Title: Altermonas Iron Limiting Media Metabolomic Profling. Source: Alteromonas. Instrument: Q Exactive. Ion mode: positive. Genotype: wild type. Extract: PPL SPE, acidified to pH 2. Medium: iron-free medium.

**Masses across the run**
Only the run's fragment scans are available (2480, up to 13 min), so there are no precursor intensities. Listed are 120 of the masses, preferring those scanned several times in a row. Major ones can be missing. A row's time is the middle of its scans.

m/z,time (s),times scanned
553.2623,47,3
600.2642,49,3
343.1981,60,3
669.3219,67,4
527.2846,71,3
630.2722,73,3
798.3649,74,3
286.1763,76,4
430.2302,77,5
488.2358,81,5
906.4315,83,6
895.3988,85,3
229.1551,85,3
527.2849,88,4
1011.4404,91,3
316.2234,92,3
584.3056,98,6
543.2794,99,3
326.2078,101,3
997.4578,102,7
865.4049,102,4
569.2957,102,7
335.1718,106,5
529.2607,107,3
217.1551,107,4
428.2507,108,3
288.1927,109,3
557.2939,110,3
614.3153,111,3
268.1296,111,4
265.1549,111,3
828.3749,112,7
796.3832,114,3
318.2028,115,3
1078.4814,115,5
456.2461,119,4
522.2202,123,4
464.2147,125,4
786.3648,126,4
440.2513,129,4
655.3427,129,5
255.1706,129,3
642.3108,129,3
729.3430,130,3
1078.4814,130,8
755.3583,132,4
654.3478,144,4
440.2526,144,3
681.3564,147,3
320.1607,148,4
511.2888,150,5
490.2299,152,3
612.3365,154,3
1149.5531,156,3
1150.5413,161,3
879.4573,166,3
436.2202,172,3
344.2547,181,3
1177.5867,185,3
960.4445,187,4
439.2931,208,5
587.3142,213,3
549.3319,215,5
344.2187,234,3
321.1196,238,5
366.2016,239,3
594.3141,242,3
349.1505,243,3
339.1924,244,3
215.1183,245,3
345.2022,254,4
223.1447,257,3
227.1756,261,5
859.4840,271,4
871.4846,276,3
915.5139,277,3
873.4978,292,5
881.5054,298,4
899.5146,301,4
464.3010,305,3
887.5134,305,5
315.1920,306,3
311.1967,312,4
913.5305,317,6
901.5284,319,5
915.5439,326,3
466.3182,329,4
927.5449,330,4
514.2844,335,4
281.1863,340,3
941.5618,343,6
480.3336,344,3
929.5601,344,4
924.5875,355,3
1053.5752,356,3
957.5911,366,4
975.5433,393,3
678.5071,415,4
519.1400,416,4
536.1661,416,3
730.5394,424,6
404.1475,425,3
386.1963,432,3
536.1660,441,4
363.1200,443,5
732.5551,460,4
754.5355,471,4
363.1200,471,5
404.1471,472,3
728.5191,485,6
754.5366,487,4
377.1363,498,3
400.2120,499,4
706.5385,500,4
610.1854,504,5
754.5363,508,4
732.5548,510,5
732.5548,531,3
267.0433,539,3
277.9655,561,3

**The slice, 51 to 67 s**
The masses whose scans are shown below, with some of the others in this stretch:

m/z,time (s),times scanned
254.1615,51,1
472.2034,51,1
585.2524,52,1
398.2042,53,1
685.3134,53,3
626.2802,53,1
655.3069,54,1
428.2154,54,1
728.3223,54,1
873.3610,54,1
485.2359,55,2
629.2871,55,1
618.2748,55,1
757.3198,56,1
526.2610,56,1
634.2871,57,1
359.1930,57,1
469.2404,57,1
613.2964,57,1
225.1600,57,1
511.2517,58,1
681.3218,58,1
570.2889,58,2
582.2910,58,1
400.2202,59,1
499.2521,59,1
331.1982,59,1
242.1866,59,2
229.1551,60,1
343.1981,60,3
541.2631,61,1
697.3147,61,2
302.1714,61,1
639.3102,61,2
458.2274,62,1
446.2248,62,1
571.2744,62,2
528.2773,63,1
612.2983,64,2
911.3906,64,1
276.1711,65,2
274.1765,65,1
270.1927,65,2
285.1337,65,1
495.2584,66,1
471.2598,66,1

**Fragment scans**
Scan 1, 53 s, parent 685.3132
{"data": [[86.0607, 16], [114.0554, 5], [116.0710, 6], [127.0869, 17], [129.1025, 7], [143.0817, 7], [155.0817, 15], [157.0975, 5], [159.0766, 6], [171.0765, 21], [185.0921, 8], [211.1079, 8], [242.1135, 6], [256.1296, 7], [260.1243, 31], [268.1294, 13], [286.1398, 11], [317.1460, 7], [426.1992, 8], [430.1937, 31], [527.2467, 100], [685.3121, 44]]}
Best ion formula, uncertain: C28H45N8O12+.
Peak assignments:
- m/z 86.0607 C4H8NO+
- m/z 114.0554 C5H8NO2+
- m/z 116.0710 C5H10NO2+
- m/z 127.0869 C6H11N2O+
- m/z 129.1025 C6H13N2O+
- m/z 143.0817 C6H11N2O2+
- m/z 155.0817 C7H11N2O2+
- m/z 157.0975 C7H13N2O2+
- m/z 159.0766 C6H11N2O3+
- m/z 171.0765 C7H11N2O3+
- m/z 185.0921 C8H13N2O3+
- m/z 211.1079 C10H15N2O3+
- m/z 242.1135 C10H16N3O4+
- m/z 260.1243 C10H18N3O5+
- m/z 268.1294 C12H18N3O4+
- m/z 286.1398 C12H20N3O5+
- m/z 685.3121 C28H45N8O12+ precursor

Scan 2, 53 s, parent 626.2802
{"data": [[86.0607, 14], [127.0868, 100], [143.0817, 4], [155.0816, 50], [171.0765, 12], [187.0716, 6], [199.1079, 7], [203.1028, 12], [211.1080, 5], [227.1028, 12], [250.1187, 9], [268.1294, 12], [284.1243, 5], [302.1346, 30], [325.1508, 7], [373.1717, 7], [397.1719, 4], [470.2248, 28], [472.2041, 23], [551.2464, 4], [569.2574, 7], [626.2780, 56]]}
Ion C26H40N7O11+, likely [M+H]+ of C26H39N7O11; structure open. Class: Polypeptides.
Peak assignments:
- m/z 86.0607 C4H8NO+
- m/z 127.0868 C6H11N2O+
- m/z 143.0817 C6H11N2O2+
- m/z 155.0816 C7H11N2O2+
- m/z 171.0765 C7H11N2O3+
- m/z 187.0716 C7H11N2O4+
- m/z 199.1079 C9H15N2O3+
- m/z 203.1028 C8H15N2O4+
- m/z 211.1080 C10H15N2O3+
- m/z 227.1028 C10H15N2O4+
- m/z 250.1187 C12H16N3O3+
- m/z 268.1294 C12H18N3O4+
- m/z 284.1243 C12H18N3O5+
- m/z 302.1346 C12H20N3O6+
- m/z 470.2248 C20H32N5O8+
- m/z 472.2041 C19H30N5O9+
- m/z 551.2464 C24H35N6O9+
- m/z 569.2574 C24H37N6O10+
- m/z 626.2780 C26H40N7O11+ precursor

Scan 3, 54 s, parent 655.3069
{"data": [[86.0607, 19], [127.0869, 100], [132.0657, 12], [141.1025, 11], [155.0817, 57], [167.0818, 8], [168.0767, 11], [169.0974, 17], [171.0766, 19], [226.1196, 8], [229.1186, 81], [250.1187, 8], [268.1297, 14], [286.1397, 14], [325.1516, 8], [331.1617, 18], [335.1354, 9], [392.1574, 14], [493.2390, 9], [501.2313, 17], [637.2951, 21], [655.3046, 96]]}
Ion C27H43N8O11+, likely [M+H]+ of C27H42N8O11; structure open.
Peak assignments:
- m/z 86.0607 C4H8NO+
- m/z 127.0869 C6H11N2O+
- m/z 132.0657 C5H10NO3+
- m/z 141.1025 C7H13N2O+
- m/z 155.0817 C7H11N2O2+
- m/z 167.0818 C8H11N2O2+
- m/z 168.0767 C7H10N3O2+
- m/z 169.0974 C8H13N2O2+
- m/z 171.0766 C7H11N2O3+
- m/z 226.1196 C10H16N3O3+
- m/z 229.1186 C10H17N2O4+
- m/z 250.1187 C12H16N3O3+
- m/z 286.1397 C12H20N3O5+
- m/z 637.2951 C27H41N8O10+
- m/z 655.3046 C27H43N8O11+ precursor

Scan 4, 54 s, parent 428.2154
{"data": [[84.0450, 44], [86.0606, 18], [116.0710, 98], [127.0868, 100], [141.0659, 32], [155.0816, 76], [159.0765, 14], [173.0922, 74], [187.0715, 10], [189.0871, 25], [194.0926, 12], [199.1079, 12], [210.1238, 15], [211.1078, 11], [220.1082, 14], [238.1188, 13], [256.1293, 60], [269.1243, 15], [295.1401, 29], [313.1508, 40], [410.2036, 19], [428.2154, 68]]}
Ion C18H30N5O7+, likely [M+H]+ of C18H29N5O7; structure open.
Chance of each structure for C18H29N5O7 [M+H]+:
- CC(O)C(NC(=O)C1CCCN1C(=O)CN)C(=O)NCC(=O)N1CCCC1C(=O)O (in silico) (18%)
- none of these (82%)
Peak assignments:
- m/z 84.0450 C4H6NO+
- m/z 86.0606 C4H8NO+
- m/z 116.0710 C5H10NO2+
- m/z 127.0868 C6H11N2O+
- m/z 141.0659 C6H9N2O2+
- m/z 155.0816 C7H11N2O2+
- m/z 159.0765 C6H11N2O3+
- m/z 173.0922 C7H13N2O3+
- m/z 187.0715 C7H11N2O4+
- m/z 189.0871 C7H13N2O4+
- m/z 194.0926 C9H12N3O2+
- m/z 199.1079 C9H15N2O3+
- m/z 210.1238 C10H16N3O2+
- m/z 211.1078 C10H15N2O3+
- m/z 220.1082 C11H14N3O2+
- m/z 238.1188 C11H16N3O3+
- m/z 256.1293 C11H18N3O4+
- m/z 269.1243 C11H17N4O4+
- m/z 295.1401 C13H19N4O4+
- m/z 313.1508 C13H21N4O5+
- m/z 410.2036 C18H28N5O6+
- m/z 428.2154 C18H30N5O7+ precursor

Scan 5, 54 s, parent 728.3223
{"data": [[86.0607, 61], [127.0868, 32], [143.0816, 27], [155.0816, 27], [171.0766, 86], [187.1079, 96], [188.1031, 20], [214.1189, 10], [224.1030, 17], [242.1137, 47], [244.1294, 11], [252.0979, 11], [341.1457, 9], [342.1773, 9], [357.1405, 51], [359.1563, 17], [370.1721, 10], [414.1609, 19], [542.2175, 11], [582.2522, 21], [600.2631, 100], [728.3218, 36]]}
Best ion formula, uncertain: C29H46N9O13+. Another ion of the same compound would help confirm this.
Peak assignments:
- m/z 86.0607 C4H8NO+
- m/z 127.0868 C6H11N2O+
- m/z 143.0816 C6H11N2O2+
- m/z 155.0816 C7H11N2O2+
- m/z 171.0766 C7H11N2O3+
- m/z 187.1079 C8H15N2O3+
- m/z 188.1031 C7H14N3O3+
- m/z 214.1189 C9H16N3O3+
- m/z 224.1030 C10H14N3O3+
- m/z 242.1137 C10H16N3O4+
- m/z 244.1294 C10H18N3O4+
- m/z 252.0979 C11H14N3O4+
- m/z 542.2175 C16H32N9O12+
- m/z 582.2522 C24H36N7O10+
- m/z 728.3218 C29H46N9O13+ precursor

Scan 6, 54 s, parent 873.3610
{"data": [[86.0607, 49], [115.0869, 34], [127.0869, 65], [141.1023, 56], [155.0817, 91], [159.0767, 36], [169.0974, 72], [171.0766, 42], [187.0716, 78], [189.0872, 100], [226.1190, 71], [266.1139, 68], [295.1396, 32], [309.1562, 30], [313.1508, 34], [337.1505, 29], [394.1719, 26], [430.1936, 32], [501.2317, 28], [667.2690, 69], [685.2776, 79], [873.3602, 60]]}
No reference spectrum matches. No formula scored well. Low-mass fragments fit 171.0766 C7H11N2O3+, 159.0767 C6H11N2O3+, 155.0817 C7H11N2O2+, 127.0869 C6H11N2O+, 115.0869 C5H11N2O+, 86.0607 C4H8NO+.

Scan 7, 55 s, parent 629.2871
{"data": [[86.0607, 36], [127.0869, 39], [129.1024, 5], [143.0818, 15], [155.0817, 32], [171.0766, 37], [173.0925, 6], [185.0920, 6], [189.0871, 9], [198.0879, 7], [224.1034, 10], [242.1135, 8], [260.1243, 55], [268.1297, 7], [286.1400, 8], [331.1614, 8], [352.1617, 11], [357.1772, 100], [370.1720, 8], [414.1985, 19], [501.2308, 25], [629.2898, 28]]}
Best ion formula, uncertain: C25H41N8O11+. A better scan would help confirm this.
Peak assignments:
- m/z 86.0607 C4H8NO+
- m/z 127.0869 C6H11N2O+
- m/z 129.1024 C6H13N2O+
- m/z 143.0818 C6H11N2O2+
- m/z 155.0817 C7H11N2O2+
- m/z 171.0766 C7H11N2O3+
- m/z 173.0925 C7H13N2O3+
- m/z 185.0920 C8H13N2O3+
- m/z 189.0871 C7H13N2O4+
- m/z 198.0879 C8H12N3O3+
- m/z 224.1034 C10H14N3O3+
- m/z 242.1135 C10H16N3O4+
- m/z 260.1243 C10H18N3O5+
- m/z 501.2308 C20H33N6O9+
- m/z 629.2898 C25H41N8O11+ precursor

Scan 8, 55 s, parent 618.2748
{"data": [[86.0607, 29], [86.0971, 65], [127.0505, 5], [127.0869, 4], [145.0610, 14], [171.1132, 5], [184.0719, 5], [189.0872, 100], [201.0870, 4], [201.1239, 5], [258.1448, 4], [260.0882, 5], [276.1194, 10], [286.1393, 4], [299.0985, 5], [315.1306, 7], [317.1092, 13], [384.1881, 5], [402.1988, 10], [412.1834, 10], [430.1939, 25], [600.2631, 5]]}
Best ion formula, uncertain: C24H40N7O12+. Another ion of the same compound would help confirm this.
Peak assignments:
- m/z 86.0607 C4H8NO+
- m/z 86.0971 C5H12N+
- m/z 127.0505 C5H7N2O2+
- m/z 145.0610 C5H9N2O3+
- m/z 171.1132 C8H15N2O2+
- m/z 184.0719 C7H10N3O3+
- m/z 189.0872 C7H13N2O4+
- m/z 201.1239 C9H17N2O3+
- m/z 600.2631 C24H38N7O11+

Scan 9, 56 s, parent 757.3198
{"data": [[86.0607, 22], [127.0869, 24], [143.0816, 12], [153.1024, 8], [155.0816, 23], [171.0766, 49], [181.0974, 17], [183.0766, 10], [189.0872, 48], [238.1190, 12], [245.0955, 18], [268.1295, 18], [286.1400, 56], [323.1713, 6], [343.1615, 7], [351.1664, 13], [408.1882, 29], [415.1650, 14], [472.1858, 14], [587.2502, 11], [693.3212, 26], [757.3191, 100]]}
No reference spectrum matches. No formula scored well. Low-mass fragments fit 171.0766 C7H11N2O3+, 143.0816 C6H11N2O2+, 127.0869 C6H11N2O+, 86.0607 C4H8NO+.

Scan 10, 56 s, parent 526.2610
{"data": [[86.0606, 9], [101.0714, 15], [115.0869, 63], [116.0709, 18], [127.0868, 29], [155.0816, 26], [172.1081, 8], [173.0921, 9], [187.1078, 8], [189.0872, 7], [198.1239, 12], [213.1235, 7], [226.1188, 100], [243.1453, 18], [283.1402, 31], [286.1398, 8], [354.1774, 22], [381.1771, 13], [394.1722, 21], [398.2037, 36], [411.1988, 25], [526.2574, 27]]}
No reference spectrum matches. Ranked ion formulas (unconfirmed): C21H40N3O12+ 0.10. Low-mass fragments fit 173.0921 C7H13N2O3+, 172.1081 C7H14N3O2+, 127.0868 C6H11N2O+, 116.0709 C5H10NO2+, 115.0869 C5H11N2O+, 101.0714 C4H9N2O+, 86.0606 C4H8NO+.

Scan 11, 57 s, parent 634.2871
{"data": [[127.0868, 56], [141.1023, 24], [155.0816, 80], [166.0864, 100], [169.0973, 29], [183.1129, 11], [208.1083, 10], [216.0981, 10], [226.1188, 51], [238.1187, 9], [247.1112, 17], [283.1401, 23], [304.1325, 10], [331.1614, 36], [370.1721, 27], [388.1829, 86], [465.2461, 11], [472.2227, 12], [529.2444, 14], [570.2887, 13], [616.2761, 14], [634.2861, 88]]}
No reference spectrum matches. Ranked ion formulas (unconfirmed): C33H40N5O8+ 0.13. Losses from the precursor: H2O to 616.2761. Low-mass fragments fit 127.0868 C6H11N2O+.

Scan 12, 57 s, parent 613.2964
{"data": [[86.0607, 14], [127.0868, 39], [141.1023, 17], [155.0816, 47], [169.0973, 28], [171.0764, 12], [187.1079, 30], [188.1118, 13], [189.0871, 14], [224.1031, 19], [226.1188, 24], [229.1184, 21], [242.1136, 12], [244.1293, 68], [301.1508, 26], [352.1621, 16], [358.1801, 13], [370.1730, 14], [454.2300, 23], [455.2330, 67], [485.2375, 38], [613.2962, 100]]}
Ion C25H41N8O10+, likely [M+H]+ of C25H40N8O10; structure open. A better scan would help confirm this.
Peak assignments:
- m/z 86.0607 C4H8NO+
- m/z 127.0868 C6H11N2O+
- m/z 141.1023 C7H13N2O+
- m/z 155.0816 C7H11N2O2+
- m/z 169.0973 C8H13N2O2+
- m/z 171.0764 C7H11N2O3+
- m/z 187.1079 C8H15N2O3+
- m/z 189.0871 C7H13N2O4+
- m/z 224.1031 C10H14N3O3+
- m/z 226.1188 C10H16N3O3+
- m/z 229.1184 C10H17N2O4+
- m/z 242.1136 C10H16N3O4+
- m/z 244.1293 C10H18N3O4+
- m/z 454.2300 C20H32N5O7+
- m/z 613.2962 C25H41N8O10+ precursor

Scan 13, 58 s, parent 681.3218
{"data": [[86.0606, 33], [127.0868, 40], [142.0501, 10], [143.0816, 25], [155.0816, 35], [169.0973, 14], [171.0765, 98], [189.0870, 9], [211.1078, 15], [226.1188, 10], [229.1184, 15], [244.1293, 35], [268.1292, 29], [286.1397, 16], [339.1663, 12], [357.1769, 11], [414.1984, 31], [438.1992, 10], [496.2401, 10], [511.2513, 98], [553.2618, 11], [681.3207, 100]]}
Ion C29H45N8O11+, likely [M+H]+ of C29H44N8O11; structure open.
Peak assignments:
- m/z 86.0606 C4H8NO+
- m/z 127.0868 C6H11N2O+
- m/z 142.0501 C6H8NO3+
- m/z 143.0816 C6H11N2O2+
- m/z 155.0816 C7H11N2O2+
- m/z 169.0973 C8H13N2O2+
- m/z 171.0765 C7H11N2O3+
- m/z 189.0870 C7H13N2O4+
- m/z 211.1078 C10H15N2O3+
- m/z 226.1188 C10H16N3O3+
- m/z 229.1184 C10H17N2O4+
- m/z 244.1293 C10H18N3O4+
- m/z 268.1292 C12H18N3O4+
- m/z 286.1397 C12H20N3O5+
- m/z 496.2401 C22H34N5O8+
- m/z 511.2513 C22H35N6O8+
- m/z 553.2618 C24H37N6O9+
- m/z 681.3207 C29H45N8O11+ precursor

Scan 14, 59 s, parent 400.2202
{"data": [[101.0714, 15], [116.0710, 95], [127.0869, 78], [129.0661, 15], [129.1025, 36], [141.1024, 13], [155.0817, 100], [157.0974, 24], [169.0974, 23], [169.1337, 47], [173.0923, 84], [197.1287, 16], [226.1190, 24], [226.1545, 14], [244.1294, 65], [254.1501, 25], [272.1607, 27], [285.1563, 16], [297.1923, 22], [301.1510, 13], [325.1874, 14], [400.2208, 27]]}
Ion C17H30N5O6+, likely [M+H]+ of C17H29N5O6; structure open.
Peak assignments:
- m/z 101.0714 C4H9N2O+
- m/z 116.0710 C5H10NO2+
- m/z 127.0869 C6H11N2O+
- m/z 129.0661 C5H9N2O2+
- m/z 129.1025 C6H13N2O+
- m/z 141.1024 C7H13N2O+
- m/z 155.0817 C7H11N2O2+
- m/z 157.0974 C7H13N2O2+
- m/z 169.0974 C8H13N2O2+
- m/z 169.1337 C9H17N2O+
- m/z 173.0923 C7H13N2O3+
- m/z 197.1287 C10H17N2O2+
- m/z 226.1190 C10H16N3O3+
- m/z 226.1545 C11H20N3O2+
- m/z 244.1294 C10H18N3O4+
- m/z 254.1501 C12H20N3O3+
- m/z 272.1607 C12H22N3O4+
- m/z 285.1563 C12H21N4O4+
- m/z 297.1923 C14H25N4O3+
- m/z 301.1510 C12H21N4O5+
- m/z 325.1874 C15H25N4O4+
- m/z 400.2208 C17H30N5O6+ precursor

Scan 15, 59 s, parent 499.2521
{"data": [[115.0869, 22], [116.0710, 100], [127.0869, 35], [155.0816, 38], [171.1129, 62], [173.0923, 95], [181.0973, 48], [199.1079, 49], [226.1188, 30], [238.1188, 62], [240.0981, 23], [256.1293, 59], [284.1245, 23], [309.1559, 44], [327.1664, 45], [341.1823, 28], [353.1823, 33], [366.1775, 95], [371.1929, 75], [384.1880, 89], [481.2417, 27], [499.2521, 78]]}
Ion C21H35N6O8+, likely [M+H]+ of C21H34N6O8; structure open.
Peak assignments:
- m/z 115.0869 C5H11N2O+
- m/z 116.0710 C5H10NO2+
- m/z 127.0869 C6H11N2O+
- m/z 155.0816 C7H11N2O2+
- m/z 171.1129 C8H15N2O2+
- m/z 173.0923 C7H13N2O3+
- m/z 181.0973 C9H13N2O2+
- m/z 199.1079 C9H15N2O3+
- m/z 226.1188 C10H16N3O3+
- m/z 238.1188 C11H16N3O3+
- m/z 240.0981 C10H14N3O4+
- m/z 256.1293 C11H18N3O4+
- m/z 284.1245 C12H18N3O5+
- m/z 327.1664 C14H23N4O5+
- m/z 341.1823 C15H25N4O5+
- m/z 353.1823 C16H25N4O5+
- m/z 366.1775 C16H24N5O5+
- m/z 371.1929 C16H27N4O6+
- m/z 384.1880 C16H26N5O6+
- m/z 481.2417 C21H33N6O7+
- m/z 499.2521 C21H35N6O8+ precursor

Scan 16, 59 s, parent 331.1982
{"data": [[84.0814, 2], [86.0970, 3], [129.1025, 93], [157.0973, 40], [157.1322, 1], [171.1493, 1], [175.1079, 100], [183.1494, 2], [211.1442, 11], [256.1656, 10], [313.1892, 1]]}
Ion C14H27N4O5+, likely [M+H]+ of C14H26N4O5; structure open.
Chance of each structure for C14H26N4O5 [M+H]+:
- CC(C)C(NC(=O)CN)C(=O)NC(C(=O)NCC(=O)O)C(C)C (in silico) (15%)
- none of these (85%)
Peak assignments:
- m/z 129.1025 C6H13N2O+
- m/z 157.0973 C7H13N2O2+
- m/z 175.1079 C7H15N2O3+
- m/z 211.1442 C11H19N2O2+
- m/z 256.1656 C12H22N3O3+

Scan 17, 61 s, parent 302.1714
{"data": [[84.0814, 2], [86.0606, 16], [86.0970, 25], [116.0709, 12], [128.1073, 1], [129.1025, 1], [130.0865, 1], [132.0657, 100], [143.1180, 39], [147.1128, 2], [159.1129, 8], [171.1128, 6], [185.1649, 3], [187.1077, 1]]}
Ion C13H24N3O5+, likely [M+H]+ of C13H23N3O5; structure open.
Chance of each structure for C13H23N3O5 [M+H]+:
- CC(C)CC(NC(=O)CN)C(=O)N1CC(O)CC1C(=O)O (27%)
- CCC(C)C(NC(=O)CN)C(=O)N1CC(O)CC1C(=O)O (in silico) (6%)
- none of these (67%)
Peak assignments:
- m/z 86.0606 C4H8NO+
- m/z 86.0970 C5H12N+
- m/z 116.0709 C5H10NO2+
- m/z 132.0657 C5H10NO3+
- m/z 143.1180 C7H15N2O+
- m/z 159.1129 C7H15N2O2+
- m/z 171.1128 C8H15N2O2+

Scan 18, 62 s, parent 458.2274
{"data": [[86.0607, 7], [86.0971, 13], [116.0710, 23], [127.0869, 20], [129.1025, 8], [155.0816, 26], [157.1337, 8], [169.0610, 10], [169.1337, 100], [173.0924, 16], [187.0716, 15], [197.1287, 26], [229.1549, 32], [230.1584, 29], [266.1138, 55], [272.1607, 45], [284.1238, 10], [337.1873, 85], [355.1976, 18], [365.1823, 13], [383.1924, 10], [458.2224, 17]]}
Ion C19H32N5O8+, likely [M+H]+ of C19H31N5O8; structure open. Class: Polypeptides.
Chance of each structure for C19H31N5O8 [M+H]+:
- CC(C)C(NC(=O)C1CCCN1C(=O)CNC(=O)C(N)CCC(=O)O)C(=O)NCC(=O)O (in silico) (18%)
- none of these (82%)
Peak assignments:
- m/z 86.0607 C4H8NO+
- m/z 86.0971 C5H12N+
- m/z 116.0710 C5H10NO2+
- m/z 127.0869 C6H11N2O+
- m/z 129.1025 C6H13N2O+
- m/z 155.0816 C7H11N2O2+
- m/z 157.1337 C8H17N2O+
- m/z 169.0610 C7H9N2O3+
- m/z 169.1337 C9H17N2O+
- m/z 173.0924 C7H13N2O3+
- m/z 187.0716 C7H11N2O4+
- m/z 197.1287 C10H17N2O2+
- m/z 229.1549 C11H21N2O3+
- m/z 266.1138 C12H16N3O4+
- m/z 272.1607 C12H22N3O4+
- m/z 284.1238 C12H18N3O5+
- m/z 355.1976 C16H27N4O5+
- m/z 365.1823 C17H25N4O5+
- m/z 383.1924 C17H27N4O6+
- m/z 458.2224 C19H32N5O8+ precursor

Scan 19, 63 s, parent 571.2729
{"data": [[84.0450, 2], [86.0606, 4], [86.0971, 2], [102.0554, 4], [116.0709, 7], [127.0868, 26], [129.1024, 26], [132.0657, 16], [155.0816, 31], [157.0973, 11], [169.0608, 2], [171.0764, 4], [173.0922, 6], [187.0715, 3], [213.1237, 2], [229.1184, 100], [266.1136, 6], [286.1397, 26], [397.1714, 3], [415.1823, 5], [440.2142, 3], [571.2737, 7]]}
Ion C24H39N6O10+, likely [M+H]+ of C24H38N6O10; structure open. Class: Polypeptides.
Peak assignments:
- m/z 86.0606 C4H8NO+
- m/z 116.0709 C5H10NO2+
- m/z 127.0868 C6H11N2O+
- m/z 129.1024 C6H13N2O+
- m/z 132.0657 C5H10NO3+
- m/z 155.0816 C7H11N2O2+
- m/z 157.0973 C7H13N2O2+
- m/z 173.0922 C7H13N2O3+
- m/z 229.1184 C10H17N2O4+
- m/z 266.1136 C12H16N3O4+
- m/z 286.1397 C12H20N3O5+
- m/z 415.1823 C17H27N4O8+
- m/z 571.2737 C24H39N6O10+ precursor

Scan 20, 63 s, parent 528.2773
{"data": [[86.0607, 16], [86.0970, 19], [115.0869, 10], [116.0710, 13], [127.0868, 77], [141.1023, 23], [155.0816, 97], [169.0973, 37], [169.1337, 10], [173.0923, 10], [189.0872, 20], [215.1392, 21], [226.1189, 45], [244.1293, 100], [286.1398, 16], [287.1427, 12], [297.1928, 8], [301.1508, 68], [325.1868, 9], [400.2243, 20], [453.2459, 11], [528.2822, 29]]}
Ion C22H38N7O8+, likely [M+H]+ of C22H37N7O8; structure open.
Peak assignments:
- m/z 86.0607 C4H8NO+
- m/z 86.0970 C5H12N+
- m/z 115.0869 C5H11N2O+
- m/z 116.0710 C5H10NO2+
- m/z 127.0868 C6H11N2O+
- m/z 141.1023 C7H13N2O+
- m/z 155.0816 C7H11N2O2+
- m/z 169.0973 C8H13N2O2+
- m/z 169.1337 C9H17N2O+
- m/z 173.0923 C7H13N2O3+
- m/z 189.0872 C7H13N2O4+
- m/z 215.1392 C10H19N2O3+
- m/z 226.1189 C10H16N3O3+
- m/z 244.1293 C10H18N3O4+
- m/z 286.1398 C12H20N3O5+
- m/z 301.1508 C12H21N4O5+
- m/z 400.2243 C20H28N6O3+•
- m/z 453.2459 C20H33N6O6+
- m/z 528.2822 C22H38N7O8+ precursor

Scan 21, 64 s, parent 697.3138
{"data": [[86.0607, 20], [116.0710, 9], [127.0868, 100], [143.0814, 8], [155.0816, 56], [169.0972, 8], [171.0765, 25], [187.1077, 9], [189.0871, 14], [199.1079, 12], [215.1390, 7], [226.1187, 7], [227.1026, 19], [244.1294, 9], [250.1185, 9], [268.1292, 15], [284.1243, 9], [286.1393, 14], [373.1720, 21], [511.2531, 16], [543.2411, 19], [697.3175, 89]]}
Best ion formula, uncertain: C29H45N8O12+.
Peak assignments:
- m/z 86.0607 C4H8NO+
- m/z 116.0710 C5H10NO2+
- m/z 127.0868 C6H11N2O+
- m/z 143.0814 C6H11N2O2+
- m/z 155.0816 C7H11N2O2+
- m/z 169.0972 C8H13N2O2+
- m/z 171.0765 C7H11N2O3+
- m/z 187.1077 C8H15N2O3+
- m/z 189.0871 C7H13N2O4+
- m/z 199.1079 C9H15N2O3+
- m/z 215.1390 C10H19N2O3+
- m/z 226.1187 C10H16N3O3+
- m/z 227.1026 C10H15N2O4+
- m/z 244.1294 C10H18N3O4+
- m/z 250.1185 C12H16N3O3+
- m/z 268.1292 C12H18N3O4+
- m/z 284.1243 C12H18N3O5+
- m/z 286.1393 C12H20N3O5+
- m/z 543.2411 C22H35N6O10+
- m/z 697.3175 C29H45N8O12+ precursor

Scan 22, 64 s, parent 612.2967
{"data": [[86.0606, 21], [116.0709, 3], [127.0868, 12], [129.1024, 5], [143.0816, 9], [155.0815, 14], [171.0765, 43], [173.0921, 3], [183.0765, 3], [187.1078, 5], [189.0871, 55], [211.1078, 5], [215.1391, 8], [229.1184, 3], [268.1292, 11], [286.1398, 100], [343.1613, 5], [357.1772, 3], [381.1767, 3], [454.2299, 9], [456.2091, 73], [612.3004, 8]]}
Ion C26H42N7O10+, likely [M+H]+ of C26H41N7O10; structure open. A better scan would help confirm this.
Peak assignments:
- m/z 86.0606 C4H8NO+
- m/z 127.0868 C6H11N2O+
- m/z 129.1024 C6H13N2O+
- m/z 143.0816 C6H11N2O2+
- m/z 155.0815 C7H11N2O2+
- m/z 171.0765 C7H11N2O3+
- m/z 187.1078 C8H15N2O3+
- m/z 189.0871 C7H13N2O4+
- m/z 211.1078 C10H15N2O3+
- m/z 215.1391 C10H19N2O3+
- m/z 268.1292 C12H18N3O4+
- m/z 286.1398 C12H20N3O5+
- m/z 454.2299 C20H32N5O7+
- m/z 456.2091 C19H30N5O8+
- m/z 612.3004 C26H42N7O10+ precursor

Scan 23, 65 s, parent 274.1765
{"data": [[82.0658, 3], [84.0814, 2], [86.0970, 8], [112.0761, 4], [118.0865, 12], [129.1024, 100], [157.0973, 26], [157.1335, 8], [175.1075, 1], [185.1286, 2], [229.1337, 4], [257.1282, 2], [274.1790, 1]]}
[M+H]+ of C12H23N3O4; a weak lead is Gly-Val-Val, CC(C)C(NC(=O)C(NC(=O)CN)C(C)C)C(=O)O or something close to it.
Peak assignments:
- m/z 86.0970 C5H12N+
- m/z 118.0865 C5H12NO2+
- m/z 129.1024 C6H13N2O+
- m/z 157.0973 C7H13N2O2+
- m/z 157.1335 C8H17N2O+
- m/z 274.1790 C12H24N3O4+ precursor

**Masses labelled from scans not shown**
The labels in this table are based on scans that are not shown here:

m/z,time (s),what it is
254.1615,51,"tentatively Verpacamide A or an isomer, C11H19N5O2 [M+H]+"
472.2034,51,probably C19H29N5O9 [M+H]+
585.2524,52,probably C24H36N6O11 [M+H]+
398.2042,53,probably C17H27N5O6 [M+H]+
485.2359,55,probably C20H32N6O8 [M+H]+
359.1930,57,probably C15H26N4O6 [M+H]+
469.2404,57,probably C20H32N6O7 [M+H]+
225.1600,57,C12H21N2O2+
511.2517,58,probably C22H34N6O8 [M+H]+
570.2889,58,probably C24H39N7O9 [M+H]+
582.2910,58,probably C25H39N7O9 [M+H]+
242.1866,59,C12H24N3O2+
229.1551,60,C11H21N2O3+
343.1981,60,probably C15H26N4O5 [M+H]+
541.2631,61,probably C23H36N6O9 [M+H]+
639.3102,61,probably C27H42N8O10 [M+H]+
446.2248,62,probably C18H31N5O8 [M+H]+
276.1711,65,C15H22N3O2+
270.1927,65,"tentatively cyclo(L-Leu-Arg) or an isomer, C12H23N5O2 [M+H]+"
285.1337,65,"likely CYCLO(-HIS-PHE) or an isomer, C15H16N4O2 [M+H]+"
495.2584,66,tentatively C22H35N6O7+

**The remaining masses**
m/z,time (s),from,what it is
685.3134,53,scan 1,tentatively C28H45N8O12+
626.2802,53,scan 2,probably C26H39N7O11 [M+H]+
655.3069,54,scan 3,probably C27H42N8O11 [M+H]+
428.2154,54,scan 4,probably C18H29N5O7 [M+H]+
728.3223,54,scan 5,tentatively C29H46N9O13+
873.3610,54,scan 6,not assigned
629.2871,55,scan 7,tentatively C25H41N8O11+
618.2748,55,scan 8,tentatively C24H40N7O12+
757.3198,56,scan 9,not assigned
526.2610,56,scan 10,not assigned
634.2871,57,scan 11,not assigned
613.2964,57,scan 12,probably C25H40N8O10 [M+H]+
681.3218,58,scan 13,probably C29H44N8O11 [M+H]+
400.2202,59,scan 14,probably C17H29N5O6 [M+H]+
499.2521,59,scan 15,probably C21H34N6O8 [M+H]+
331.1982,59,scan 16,probably C14H26N4O5 [M+H]+
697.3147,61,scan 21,tentatively C29H45N8O12+
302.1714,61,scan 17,probably C13H23N3O5 [M+H]+
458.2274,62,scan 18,probably C19H31N5O8 [M+H]+
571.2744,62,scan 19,probably C24H38N6O10 [M+H]+
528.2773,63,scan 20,probably C22H37N7O8 [M+H]+
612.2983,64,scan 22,probably C26H41N7O10 [M+H]+
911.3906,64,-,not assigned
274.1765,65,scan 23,"tentatively Gly-Val-Val or an isomer, C12H23N3O4 [M+H]+"
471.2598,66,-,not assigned